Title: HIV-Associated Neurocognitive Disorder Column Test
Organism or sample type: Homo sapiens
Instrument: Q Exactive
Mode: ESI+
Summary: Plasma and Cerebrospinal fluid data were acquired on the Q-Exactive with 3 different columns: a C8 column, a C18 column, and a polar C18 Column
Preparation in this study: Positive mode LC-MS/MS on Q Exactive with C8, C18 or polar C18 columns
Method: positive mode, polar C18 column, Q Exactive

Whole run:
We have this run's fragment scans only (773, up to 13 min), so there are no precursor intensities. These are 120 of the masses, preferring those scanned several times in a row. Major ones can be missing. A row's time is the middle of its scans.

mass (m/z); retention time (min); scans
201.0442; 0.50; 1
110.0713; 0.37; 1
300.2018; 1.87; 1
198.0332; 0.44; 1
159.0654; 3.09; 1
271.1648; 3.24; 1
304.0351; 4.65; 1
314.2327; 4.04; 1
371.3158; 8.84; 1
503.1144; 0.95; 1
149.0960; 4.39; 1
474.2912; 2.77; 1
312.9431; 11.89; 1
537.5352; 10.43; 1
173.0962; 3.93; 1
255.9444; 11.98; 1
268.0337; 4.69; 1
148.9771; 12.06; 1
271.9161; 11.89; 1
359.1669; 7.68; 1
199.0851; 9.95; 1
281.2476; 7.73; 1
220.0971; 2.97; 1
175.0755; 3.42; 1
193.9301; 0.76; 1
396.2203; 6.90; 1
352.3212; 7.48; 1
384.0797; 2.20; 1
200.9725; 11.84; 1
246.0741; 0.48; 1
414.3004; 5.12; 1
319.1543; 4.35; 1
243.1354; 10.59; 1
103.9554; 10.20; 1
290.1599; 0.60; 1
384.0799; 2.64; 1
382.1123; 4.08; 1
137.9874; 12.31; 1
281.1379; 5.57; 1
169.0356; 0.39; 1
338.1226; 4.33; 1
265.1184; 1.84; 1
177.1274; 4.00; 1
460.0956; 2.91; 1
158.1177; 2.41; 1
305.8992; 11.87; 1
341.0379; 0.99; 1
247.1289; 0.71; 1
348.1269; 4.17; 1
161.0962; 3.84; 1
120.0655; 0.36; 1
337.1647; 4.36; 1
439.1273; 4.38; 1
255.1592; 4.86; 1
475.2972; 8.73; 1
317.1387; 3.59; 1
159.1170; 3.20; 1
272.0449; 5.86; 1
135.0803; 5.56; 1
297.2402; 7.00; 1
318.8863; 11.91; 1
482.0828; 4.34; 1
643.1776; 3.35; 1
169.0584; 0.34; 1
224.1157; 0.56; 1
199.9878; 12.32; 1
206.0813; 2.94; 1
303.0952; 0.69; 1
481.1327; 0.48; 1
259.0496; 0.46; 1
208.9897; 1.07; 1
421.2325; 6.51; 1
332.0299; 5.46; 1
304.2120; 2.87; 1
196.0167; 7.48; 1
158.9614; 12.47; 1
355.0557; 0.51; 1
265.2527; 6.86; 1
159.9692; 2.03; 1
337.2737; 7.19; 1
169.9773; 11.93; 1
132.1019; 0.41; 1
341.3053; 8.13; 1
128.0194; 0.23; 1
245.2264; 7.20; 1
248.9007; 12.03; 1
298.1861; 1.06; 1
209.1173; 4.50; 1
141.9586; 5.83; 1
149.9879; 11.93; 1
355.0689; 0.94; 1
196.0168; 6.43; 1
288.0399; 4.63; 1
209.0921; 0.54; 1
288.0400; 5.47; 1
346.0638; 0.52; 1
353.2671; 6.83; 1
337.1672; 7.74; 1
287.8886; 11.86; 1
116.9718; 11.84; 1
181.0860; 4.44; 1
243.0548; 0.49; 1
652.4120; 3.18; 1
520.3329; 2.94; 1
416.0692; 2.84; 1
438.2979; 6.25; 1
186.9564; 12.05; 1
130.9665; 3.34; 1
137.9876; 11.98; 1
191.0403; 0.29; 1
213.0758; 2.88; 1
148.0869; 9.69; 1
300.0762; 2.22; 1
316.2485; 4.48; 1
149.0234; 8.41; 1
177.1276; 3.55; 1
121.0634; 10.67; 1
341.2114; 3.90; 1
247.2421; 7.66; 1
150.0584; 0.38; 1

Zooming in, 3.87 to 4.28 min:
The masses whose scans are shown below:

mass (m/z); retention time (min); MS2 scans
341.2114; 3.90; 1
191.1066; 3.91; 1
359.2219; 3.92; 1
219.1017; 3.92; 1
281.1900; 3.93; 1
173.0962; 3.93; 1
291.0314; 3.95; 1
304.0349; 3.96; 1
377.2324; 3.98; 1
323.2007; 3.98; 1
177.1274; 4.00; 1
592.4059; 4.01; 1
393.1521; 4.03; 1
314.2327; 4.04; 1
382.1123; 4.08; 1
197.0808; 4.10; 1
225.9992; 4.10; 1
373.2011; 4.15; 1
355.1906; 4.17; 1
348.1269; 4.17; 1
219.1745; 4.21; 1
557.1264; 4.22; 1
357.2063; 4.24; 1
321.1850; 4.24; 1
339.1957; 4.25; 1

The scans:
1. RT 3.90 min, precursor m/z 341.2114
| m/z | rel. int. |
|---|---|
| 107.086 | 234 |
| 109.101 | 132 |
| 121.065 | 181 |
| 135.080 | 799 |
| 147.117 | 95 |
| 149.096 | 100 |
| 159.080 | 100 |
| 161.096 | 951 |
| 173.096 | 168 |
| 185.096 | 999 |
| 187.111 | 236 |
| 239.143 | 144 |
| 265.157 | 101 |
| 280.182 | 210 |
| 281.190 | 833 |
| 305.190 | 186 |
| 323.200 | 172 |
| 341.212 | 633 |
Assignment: Composition C22H29O3+; not identified further. Likely class: Steroids and steroid derivatives.
Assigned peaks:
107.086 = C8H11+
109.101 = C8H13+
121.065 = C8H9O+
135.080 = C9H11O+
147.117 = C11H15+
149.096 = C10H13O+
159.080 = C11H11O+
161.096 = C11H13O+
173.096 = C12H13O+
185.096 = C13H13O+
187.111 = C13H15O+
239.143 = C17H19O+
280.182 = C20H24O+•
281.190 = C20H25O+
305.190 = C22H25O+
323.200 = C22H27O2+
341.212 = precursor

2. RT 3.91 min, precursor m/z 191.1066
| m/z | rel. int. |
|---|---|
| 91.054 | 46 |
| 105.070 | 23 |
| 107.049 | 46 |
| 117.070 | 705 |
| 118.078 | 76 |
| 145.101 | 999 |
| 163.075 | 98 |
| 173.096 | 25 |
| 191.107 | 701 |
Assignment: Composition C12H15O2+; not identified further. May be an in-source fragment.
Assigned peaks:
91.054 = C7H7+
107.049 = C7H7O+
117.070 = C9H9+
145.101 = C11H13+
163.075 = C10H11O2+
191.107 = precursor

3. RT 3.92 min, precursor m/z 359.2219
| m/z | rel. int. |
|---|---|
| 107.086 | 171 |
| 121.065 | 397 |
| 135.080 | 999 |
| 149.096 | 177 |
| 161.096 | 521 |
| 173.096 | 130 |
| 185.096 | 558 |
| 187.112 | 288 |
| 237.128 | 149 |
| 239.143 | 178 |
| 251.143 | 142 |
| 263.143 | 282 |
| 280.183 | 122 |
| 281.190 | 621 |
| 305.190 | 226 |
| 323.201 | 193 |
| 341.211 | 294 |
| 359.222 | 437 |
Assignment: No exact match. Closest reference: Methylprednisolone, CC1=C2CC(=O)C=CC2(C)C2C(O)CC3(C)C(CCC3(O)C(=O)CO)C2C1 ([M+H]+ 375.2166), shifted by -15.9949 (-O). (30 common, 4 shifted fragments) That gives C22H30O4 ([M+H]+). Reads as one oxygen fewer (a deoxy form). The scaffold is a hypothesis.
Assigned peaks:
107.086 = C8H11+
121.065 = C8H9O+
135.080 = C9H11O+
149.096 = C10H13O+
161.096 = C11H13O+
173.096 = C12H13O+
185.096 = C13H13O+
187.112 = C13H15O+
263.143 = C19H19O+
280.183 = C20H24O+•
281.190 = C20H25O+
305.190 = C22H25O+
323.201 = C22H27O2+
341.211 = C22H29O3+
359.222 = precursor

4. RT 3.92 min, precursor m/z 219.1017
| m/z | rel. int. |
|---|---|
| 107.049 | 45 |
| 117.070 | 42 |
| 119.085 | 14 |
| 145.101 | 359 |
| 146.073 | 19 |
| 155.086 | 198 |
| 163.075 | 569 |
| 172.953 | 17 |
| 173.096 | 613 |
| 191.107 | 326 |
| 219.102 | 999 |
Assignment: Composition C13H15O3+; not identified further.
Assigned peaks:
107.049 = C7H7O+
117.070 = C9H9+
145.101 = C11H13+
155.086 = C12H11+
163.075 = C10H11O2+
173.096 = C12H13O+
191.107 = C12H15O2+
219.102 = precursor

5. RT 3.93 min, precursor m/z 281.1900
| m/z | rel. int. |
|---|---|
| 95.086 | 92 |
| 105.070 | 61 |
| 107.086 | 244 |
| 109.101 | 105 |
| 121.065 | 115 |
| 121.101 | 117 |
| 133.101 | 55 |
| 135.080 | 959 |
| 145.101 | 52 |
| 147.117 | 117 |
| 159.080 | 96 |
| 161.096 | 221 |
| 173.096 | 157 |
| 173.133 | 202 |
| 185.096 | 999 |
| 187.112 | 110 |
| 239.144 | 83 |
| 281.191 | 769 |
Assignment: Composition C20H25O+; not identified further.
Assigned peaks:
95.086 = C7H11+
105.070 = C8H9+
107.086 = C8H11+
109.101 = C8H13+
121.065 = C8H9O+
121.101 = C9H13+
133.101 = C10H13+
135.080 = C9H11O+
145.101 = C11H13+
147.117 = C11H15+
159.080 = C11H11O+
161.096 = C11H13O+
173.096 = C12H13O+
173.133 = C13H17+
185.096 = C13H13O+
187.112 = C13H15O+
239.144 = C17H19O+
281.191 = precursor

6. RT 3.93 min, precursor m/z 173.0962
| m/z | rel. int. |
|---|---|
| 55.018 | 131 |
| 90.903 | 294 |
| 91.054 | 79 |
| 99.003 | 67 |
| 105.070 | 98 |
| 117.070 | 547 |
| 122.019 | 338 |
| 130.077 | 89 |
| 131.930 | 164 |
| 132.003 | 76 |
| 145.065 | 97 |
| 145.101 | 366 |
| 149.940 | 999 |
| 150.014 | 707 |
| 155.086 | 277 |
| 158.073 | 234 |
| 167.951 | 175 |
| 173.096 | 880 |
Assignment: Composition C12H13O+; not identified further. This ion alone may not settle the call. Much of the strong signal is not assigned to this ion.

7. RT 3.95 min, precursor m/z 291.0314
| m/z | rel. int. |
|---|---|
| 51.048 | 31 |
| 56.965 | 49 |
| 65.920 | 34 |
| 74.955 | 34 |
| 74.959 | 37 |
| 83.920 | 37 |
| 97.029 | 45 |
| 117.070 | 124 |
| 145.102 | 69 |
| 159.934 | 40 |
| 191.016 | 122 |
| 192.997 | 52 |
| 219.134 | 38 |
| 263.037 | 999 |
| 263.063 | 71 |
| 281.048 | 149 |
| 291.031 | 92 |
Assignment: Mass differences fit CO to 263.037. Small ions: 117.070 C9H9+. No confident formula. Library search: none.

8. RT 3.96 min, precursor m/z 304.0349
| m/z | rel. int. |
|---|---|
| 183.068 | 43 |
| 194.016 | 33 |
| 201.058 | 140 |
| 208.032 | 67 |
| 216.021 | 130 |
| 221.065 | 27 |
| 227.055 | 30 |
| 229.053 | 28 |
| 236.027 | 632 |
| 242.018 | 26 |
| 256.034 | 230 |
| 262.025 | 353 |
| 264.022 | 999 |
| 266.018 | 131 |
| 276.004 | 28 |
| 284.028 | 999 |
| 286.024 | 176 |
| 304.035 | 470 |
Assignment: Ion C13H10ClF3NO2+, likely [M+H]+ of C13H9ClF3NO2; structure open.
Assigned peaks:
201.058 = C12H8FNO+•
208.032 = C11H8ClFN+
216.021 = C12H7ClNO+
236.027 = C12H8ClFNO+
256.034 = C12H9ClF2NO+
262.025 = C11H8ClF3NO+
266.018 = C13H7ClF2NO+
284.028 = C13H9ClF2NO2+
286.024 = C13H8ClF3NO+
304.035 = precursor

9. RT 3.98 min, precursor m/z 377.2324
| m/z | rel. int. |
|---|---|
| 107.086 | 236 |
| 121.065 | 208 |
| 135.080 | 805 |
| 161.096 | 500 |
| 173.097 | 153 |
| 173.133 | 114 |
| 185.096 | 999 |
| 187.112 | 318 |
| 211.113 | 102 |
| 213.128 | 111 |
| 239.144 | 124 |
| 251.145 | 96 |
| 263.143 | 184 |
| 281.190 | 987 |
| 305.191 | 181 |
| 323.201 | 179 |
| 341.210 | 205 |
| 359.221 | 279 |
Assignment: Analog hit: 20beta-Dihydroprednisolone | CC12C=CC(=O)C=C1CCC1C2C(O)CC2(C)C1CCC2(O)C(O)CO | [M+H]+ | delta +14.0157 | +CH2. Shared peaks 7, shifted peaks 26. Likely C22H32O5, observed as [M+H]+. Likely change: one more CH2 (methylated form or homolog). The scaffold is a hypothesis.
Assigned peaks:
107.086 = C8H11+
121.065 = C8H9O+
135.080 = C9H11O+
161.096 = C11H13O+
173.097 = C12H13O+
173.133 = C13H17+
185.096 = C13H13O+
187.112 = C13H15O+
213.128 = C15H17O+
263.143 = C19H19O+
281.190 = C20H25O+
305.191 = C22H25O+
323.201 = C22H27O2+

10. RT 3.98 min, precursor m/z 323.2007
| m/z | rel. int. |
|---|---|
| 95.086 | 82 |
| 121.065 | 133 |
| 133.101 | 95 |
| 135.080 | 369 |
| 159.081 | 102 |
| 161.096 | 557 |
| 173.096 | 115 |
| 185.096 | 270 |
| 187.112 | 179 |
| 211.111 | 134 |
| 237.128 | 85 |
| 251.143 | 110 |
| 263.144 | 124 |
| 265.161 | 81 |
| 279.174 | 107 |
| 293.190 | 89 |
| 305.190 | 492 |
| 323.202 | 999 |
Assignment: Comes out with scan 3, and together they fit one molecule, C22H30O4, as [M+H]+ there and [M+H-2H2O]+ here. That would make the ion C22H27O2+.
Assigned peaks:
95.086 = C7H11+
121.065 = C8H9O+
133.101 = C10H13+
135.080 = C9H11O+
159.081 = C11H11O+
161.096 = C11H13O+
173.096 = C12H13O+
185.096 = C13H13O+
187.112 = C13H15O+
211.111 = C15H15O+
237.128 = C17H17O+
251.143 = C18H19O+
263.144 = C19H19O+
279.174 = C20H23O+
293.190 = C21H25O+
305.190 = C22H25O+
323.202 = precursor

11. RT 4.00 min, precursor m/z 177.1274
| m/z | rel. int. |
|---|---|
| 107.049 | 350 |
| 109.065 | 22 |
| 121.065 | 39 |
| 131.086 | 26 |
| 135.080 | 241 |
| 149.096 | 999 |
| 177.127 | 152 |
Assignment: Composition C12H17O+; not identified further.
Assigned peaks:
107.049 = C7H7O+
135.080 = C9H11O+
149.096 = C10H13O+
177.127 = precursor

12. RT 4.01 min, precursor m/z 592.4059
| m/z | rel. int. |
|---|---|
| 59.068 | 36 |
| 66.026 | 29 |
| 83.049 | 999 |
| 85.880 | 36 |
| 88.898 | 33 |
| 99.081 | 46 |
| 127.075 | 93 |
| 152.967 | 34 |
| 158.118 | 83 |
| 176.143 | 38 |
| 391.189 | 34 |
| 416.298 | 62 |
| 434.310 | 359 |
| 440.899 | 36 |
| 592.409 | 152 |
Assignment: Small ions: 158.118 C8H16NO2+, 127.075 C7H11O2+, 83.049 C5H7O+. No confident formula. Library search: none.

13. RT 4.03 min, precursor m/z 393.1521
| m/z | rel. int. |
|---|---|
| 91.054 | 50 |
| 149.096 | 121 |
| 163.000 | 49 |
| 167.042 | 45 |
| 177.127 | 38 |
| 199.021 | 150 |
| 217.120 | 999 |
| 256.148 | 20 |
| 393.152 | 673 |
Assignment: Ion C18H26NaO8+, likely [M+Na]+ of C18H26O8; structure open.
Assigned peaks:
91.054 = C7H7+
149.096 = C10H13O+
163.000 = C6H4NaO4+
199.021 = C6H8NaO6+
217.120 = C12H18NaO2+
393.152 = precursor

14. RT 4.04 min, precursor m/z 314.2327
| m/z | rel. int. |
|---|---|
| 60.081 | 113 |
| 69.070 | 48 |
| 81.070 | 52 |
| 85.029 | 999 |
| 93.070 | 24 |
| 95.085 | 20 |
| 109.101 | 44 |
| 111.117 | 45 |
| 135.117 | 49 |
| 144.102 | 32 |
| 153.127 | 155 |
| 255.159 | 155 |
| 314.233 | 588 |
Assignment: Lipid: CAR 10:1 (C17H31NO4, [M+H]+).
Assigned peaks:
60.081 = C3H10N+
69.070 = C5H9+
81.070 = C6H9+
85.029 = C4H5O2+
109.101 = C8H13+
111.117 = C8H15+
135.117 = C10H15+
153.127 = C10H17O+
255.159 = C14H23O4+
314.233 = precursor

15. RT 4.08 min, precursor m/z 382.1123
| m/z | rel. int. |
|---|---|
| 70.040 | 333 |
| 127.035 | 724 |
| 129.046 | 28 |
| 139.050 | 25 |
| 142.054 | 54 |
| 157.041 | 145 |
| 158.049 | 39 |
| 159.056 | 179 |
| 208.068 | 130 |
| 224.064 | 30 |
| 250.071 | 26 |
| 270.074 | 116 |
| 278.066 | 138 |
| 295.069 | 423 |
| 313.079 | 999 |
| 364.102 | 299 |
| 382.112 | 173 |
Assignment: Ion formula probably C16H15F3N5O3+. Likely class: Benzene and substituted derivatives.
Assigned peaks:
127.035 = C7H5F2+
157.041 = C6H6FN2O2+
159.056 = C6H8FN2O2+
208.068 = C10H8F2N3+
270.074 = C13H11F3NO2+
278.066 = C14H9F3N2O+•
295.069 = C14H10F3N2O2+
313.079 = C14H12F3N2O3+
364.102 = C16H13F3N5O2+
382.112 = precursor

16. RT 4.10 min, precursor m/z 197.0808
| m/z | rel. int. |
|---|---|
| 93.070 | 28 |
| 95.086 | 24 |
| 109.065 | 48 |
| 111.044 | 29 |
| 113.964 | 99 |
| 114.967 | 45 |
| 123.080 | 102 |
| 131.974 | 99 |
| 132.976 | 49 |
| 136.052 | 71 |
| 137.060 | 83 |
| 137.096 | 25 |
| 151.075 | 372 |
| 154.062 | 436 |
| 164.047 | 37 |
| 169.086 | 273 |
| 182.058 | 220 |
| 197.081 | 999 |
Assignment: Ion C10H13O4+, likely [M+H]+ of C10H12O4; structure open.
Assigned peaks:
93.070 = C7H9+
95.086 = C7H11+
109.065 = C7H9O+
111.044 = C6H7O2+
123.080 = C8H11O+
136.052 = C8H8O2+•
137.060 = C8H9O2+
151.075 = C9H11O2+
154.062 = C8H10O3+•
169.086 = C9H13O3+
182.058 = C9H10O4+•
197.081 = precursor
Candidates for C10H12O4 [M+H]+, with the chance of each:
2,6-dimethoxy-3,5-dimethylcyclohexa-2,5-diene-1,4-dione, COC1=C(C)C(=O)C(C)=C(OC)C1=O: 0.07
Aurantiogliocladin, COC1=C(OC)C(=O)C(C)=C(C)C1=O: 0.05
4,5-dimethoxy-3,6-dimethylcyclohexa-3,5-diene-1,2-dione, COC1=C(C)C(=O)C(=O)C(C)=C1OC: 0.04
something else: 0.84

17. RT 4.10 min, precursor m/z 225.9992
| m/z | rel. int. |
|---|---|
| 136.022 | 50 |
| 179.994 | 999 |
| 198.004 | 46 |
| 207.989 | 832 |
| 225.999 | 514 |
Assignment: [M+H]+ of C9H7NO2S2, probably 2-(1,3-benzothiazol-2-ylsulfanyl)acetic acid, O=C(O)CSc1nc2ccccc2s1.
Assigned peaks:
136.022 = C7H6NS+
179.994 = C8H6NS2+
198.004 = C8H8NOS2+
207.989 = C9H6NOS2+
225.999 = precursor
Candidates for C9H7NO2S2 [M+H]+, with the chance of each:
2-(1,3-benzothiazol-2-ylsulfanyl)acetic acid, O=C(O)CSc1nc2ccccc2s1: 0.79
something else: 0.21

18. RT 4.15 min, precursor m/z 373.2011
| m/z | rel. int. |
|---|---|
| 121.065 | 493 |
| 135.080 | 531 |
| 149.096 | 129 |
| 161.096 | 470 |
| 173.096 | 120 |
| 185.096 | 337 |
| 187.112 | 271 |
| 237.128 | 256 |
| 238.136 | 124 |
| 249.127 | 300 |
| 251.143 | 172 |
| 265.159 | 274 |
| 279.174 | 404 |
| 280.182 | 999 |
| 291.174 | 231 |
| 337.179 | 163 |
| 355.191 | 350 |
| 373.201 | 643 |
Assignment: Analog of Methylprednisolone (CC1=C2CC(=O)C=CC2(C)C2C(O)CC3(C)C(CCC3(O)C(=O)CO)C2C1); mass difference -2.0157, -H2. (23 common, 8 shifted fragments) That gives C22H28O5 ([M+H]+). The link is tentative.
Assigned peaks:
121.065 = C8H9O+
135.080 = C9H11O+
149.096 = C10H13O+
161.096 = C11H13O+
173.096 = C12H13O+
185.096 = C13H13O+
187.112 = C13H15O+
237.128 = C17H17O+
251.143 = C18H19O+
265.159 = C19H21O+
279.174 = C20H23O+
280.182 = C20H24O+•
291.174 = C21H23O+
355.191 = C22H27O4+
373.201 = precursor

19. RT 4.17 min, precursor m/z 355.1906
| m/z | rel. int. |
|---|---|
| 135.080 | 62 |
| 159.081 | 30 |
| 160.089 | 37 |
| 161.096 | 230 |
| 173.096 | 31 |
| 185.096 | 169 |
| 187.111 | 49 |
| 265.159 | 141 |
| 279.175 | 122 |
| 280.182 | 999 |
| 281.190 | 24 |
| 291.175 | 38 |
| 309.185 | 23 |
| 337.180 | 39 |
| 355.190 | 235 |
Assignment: Comes out with scan 18, and the two masses fit one molecule, C22H28O5, as [M+H]+ there and [M+H-H2O]+ here. The ion is then C22H27O4+.
Assigned peaks:
135.080 = C9H11O+
161.096 = C11H13O+
185.096 = C13H13O+
187.111 = C13H15O+
265.159 = C19H21O+
279.175 = C20H23O+
280.182 = C20H24O+•
355.190 = precursor

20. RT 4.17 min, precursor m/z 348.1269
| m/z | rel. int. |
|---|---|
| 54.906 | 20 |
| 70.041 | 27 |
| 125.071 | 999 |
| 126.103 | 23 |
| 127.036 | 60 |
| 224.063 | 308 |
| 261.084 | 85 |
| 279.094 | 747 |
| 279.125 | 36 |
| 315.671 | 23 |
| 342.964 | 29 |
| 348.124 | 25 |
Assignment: Small ions: 125.071 C6H9N2O+. Ranked ion formulas (unconfirmed): C16H16F2N5O2+, score 0.46; C18H20ClFN3O+, score 0.38. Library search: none.

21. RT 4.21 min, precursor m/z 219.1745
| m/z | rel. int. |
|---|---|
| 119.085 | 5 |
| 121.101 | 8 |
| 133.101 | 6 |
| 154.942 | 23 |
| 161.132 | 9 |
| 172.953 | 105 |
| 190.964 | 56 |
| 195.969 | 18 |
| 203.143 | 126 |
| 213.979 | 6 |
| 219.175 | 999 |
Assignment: Ion formula probably C15H23O+. This spectrum alone may not be enough to confirm it.

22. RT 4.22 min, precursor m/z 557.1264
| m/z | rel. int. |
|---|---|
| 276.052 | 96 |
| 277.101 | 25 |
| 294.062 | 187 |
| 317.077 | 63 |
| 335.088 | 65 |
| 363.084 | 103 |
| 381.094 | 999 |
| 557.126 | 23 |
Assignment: Ion C25H26NaO13+, likely [M+Na]+ of C25H26O13; structure open.
Assigned peaks:
363.084 = C19H16NaO6+
381.094 = C19H18NaO7+
557.126 = precursor

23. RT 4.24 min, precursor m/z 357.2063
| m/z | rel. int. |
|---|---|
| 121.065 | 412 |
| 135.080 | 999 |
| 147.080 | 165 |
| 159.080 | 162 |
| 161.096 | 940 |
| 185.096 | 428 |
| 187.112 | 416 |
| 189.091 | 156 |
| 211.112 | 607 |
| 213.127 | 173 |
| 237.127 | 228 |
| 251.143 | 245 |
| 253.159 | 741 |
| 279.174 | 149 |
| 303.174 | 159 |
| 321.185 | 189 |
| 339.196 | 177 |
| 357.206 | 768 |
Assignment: Composition C22H29O4+; not identified further.
Assigned peaks:
121.065 = C8H9O+
135.080 = C9H11O+
147.080 = C10H11O+
159.080 = C11H11O+
161.096 = C11H13O+
185.096 = C13H13O+
187.112 = C13H15O+
189.091 = C12H13O2+
211.112 = C15H15O+
213.127 = C15H17O+
237.127 = C17H17O+
251.143 = C18H19O+
253.159 = C18H21O+
279.174 = C20H23O+
303.174 = C22H23O+
321.185 = C22H25O2+
339.196 = C22H27O3+
357.206 = precursor

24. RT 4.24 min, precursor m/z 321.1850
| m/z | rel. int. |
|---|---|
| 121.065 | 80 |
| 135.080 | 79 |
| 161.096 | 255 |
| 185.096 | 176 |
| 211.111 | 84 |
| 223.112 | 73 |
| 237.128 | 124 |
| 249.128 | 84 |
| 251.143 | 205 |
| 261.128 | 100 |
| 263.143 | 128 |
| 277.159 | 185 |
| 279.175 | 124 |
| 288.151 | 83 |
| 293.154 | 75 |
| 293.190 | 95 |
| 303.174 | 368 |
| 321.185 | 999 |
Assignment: Composition C22H25O2+; not identified further.
Assigned peaks:
121.065 = C8H9O+
135.080 = C9H11O+
161.096 = C11H13O+
185.096 = C13H13O+
211.111 = C15H15O+
223.112 = C16H15O+
237.128 = C17H17O+
249.128 = C18H17O+
251.143 = C18H19O+
261.128 = C19H17O+
263.143 = C19H19O+
277.159 = C20H21O+
279.175 = C20H23O+
288.151 = C21H20O+•
293.154 = C20H21O2+
293.190 = C21H25O+
303.174 = C22H23O+
321.185 = precursor

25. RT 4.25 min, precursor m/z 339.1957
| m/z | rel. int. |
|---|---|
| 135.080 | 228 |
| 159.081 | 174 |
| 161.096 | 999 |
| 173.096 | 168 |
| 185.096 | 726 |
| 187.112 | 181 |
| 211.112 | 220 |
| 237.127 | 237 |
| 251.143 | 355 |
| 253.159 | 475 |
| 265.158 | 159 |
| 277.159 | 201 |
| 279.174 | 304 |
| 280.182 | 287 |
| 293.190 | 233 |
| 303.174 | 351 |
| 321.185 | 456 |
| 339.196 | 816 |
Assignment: Composition C22H27O3+; not identified further.
Assigned peaks:
135.080 = C9H11O+
159.081 = C11H11O+
161.096 = C11H13O+
173.096 = C12H13O+
185.096 = C13H13O+
187.112 = C13H15O+
211.112 = C15H15O+
237.127 = C17H17O+
251.143 = C18H19O+
253.159 = C18H21O+
265.158 = C19H21O+
277.159 = C20H21O+
279.174 = C20H23O+
280.182 = C20H24O+•
293.190 = C21H25O+
303.174 = C22H23O+
321.185 = C22H25O2+
339.196 = precursor

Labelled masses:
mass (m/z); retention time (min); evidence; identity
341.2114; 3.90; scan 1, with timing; probably [M+H-2H2O]+ of the molecule that gives 377.2324 (C22H32O5)
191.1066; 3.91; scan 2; C12H15O2+
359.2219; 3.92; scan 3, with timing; probably [M+H-H2O]+ of the molecule that gives 377.2324 (C22H32O5)
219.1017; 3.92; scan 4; C13H15O3+
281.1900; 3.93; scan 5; C20H25O+
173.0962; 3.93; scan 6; probably C12H13O+ (the spectrum may be mixed)
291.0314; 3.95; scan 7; unknown
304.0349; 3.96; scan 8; probably C13H9ClF3NO2 [M+H]+
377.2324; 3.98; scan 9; probably C22H32O5 [M+H]+
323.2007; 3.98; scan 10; C22H27O2+
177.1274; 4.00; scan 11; C12H17O+
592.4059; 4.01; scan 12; unknown
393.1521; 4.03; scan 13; probably C18H26O8 [M+Na]+
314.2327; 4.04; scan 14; CAR 10:1, C17H31NO4 [M+H]+
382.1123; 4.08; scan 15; tentatively C16H15F3N5O3+
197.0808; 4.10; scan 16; probably C10H12O4 [M+H]+
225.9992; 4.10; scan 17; likely 2-(1,3-benzothiazol-2-ylsulfanyl)acetic acid, C9H7NO2S2 [M+H]+, usually a lab contaminant
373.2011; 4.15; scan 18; probably C22H28O5 [M+H]+
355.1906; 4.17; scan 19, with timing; probably [M+H-H2O]+ of the molecule that gives 373.2011 (C22H28O5)
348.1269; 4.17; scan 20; unknown
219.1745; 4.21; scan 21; tentatively C15H23O+
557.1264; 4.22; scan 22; probably C25H26O13 [M+Na]+
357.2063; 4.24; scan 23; C22H29O4+
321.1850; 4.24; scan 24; C22H25O2+
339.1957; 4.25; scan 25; C22H27O3+

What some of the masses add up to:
- At 3.98 min, 3 masses probably come from one molecule, C22H32O5: 377.2324 [M+H]+, 359.2219 [M+H-H2O]+ and 341.2114 [M+H-2H2O]+.
- At 4.15 min, 2 masses probably come from one molecule, C22H28O5: 373.2011 [M+H]+ and 355.1906 [M+H-H2O]+.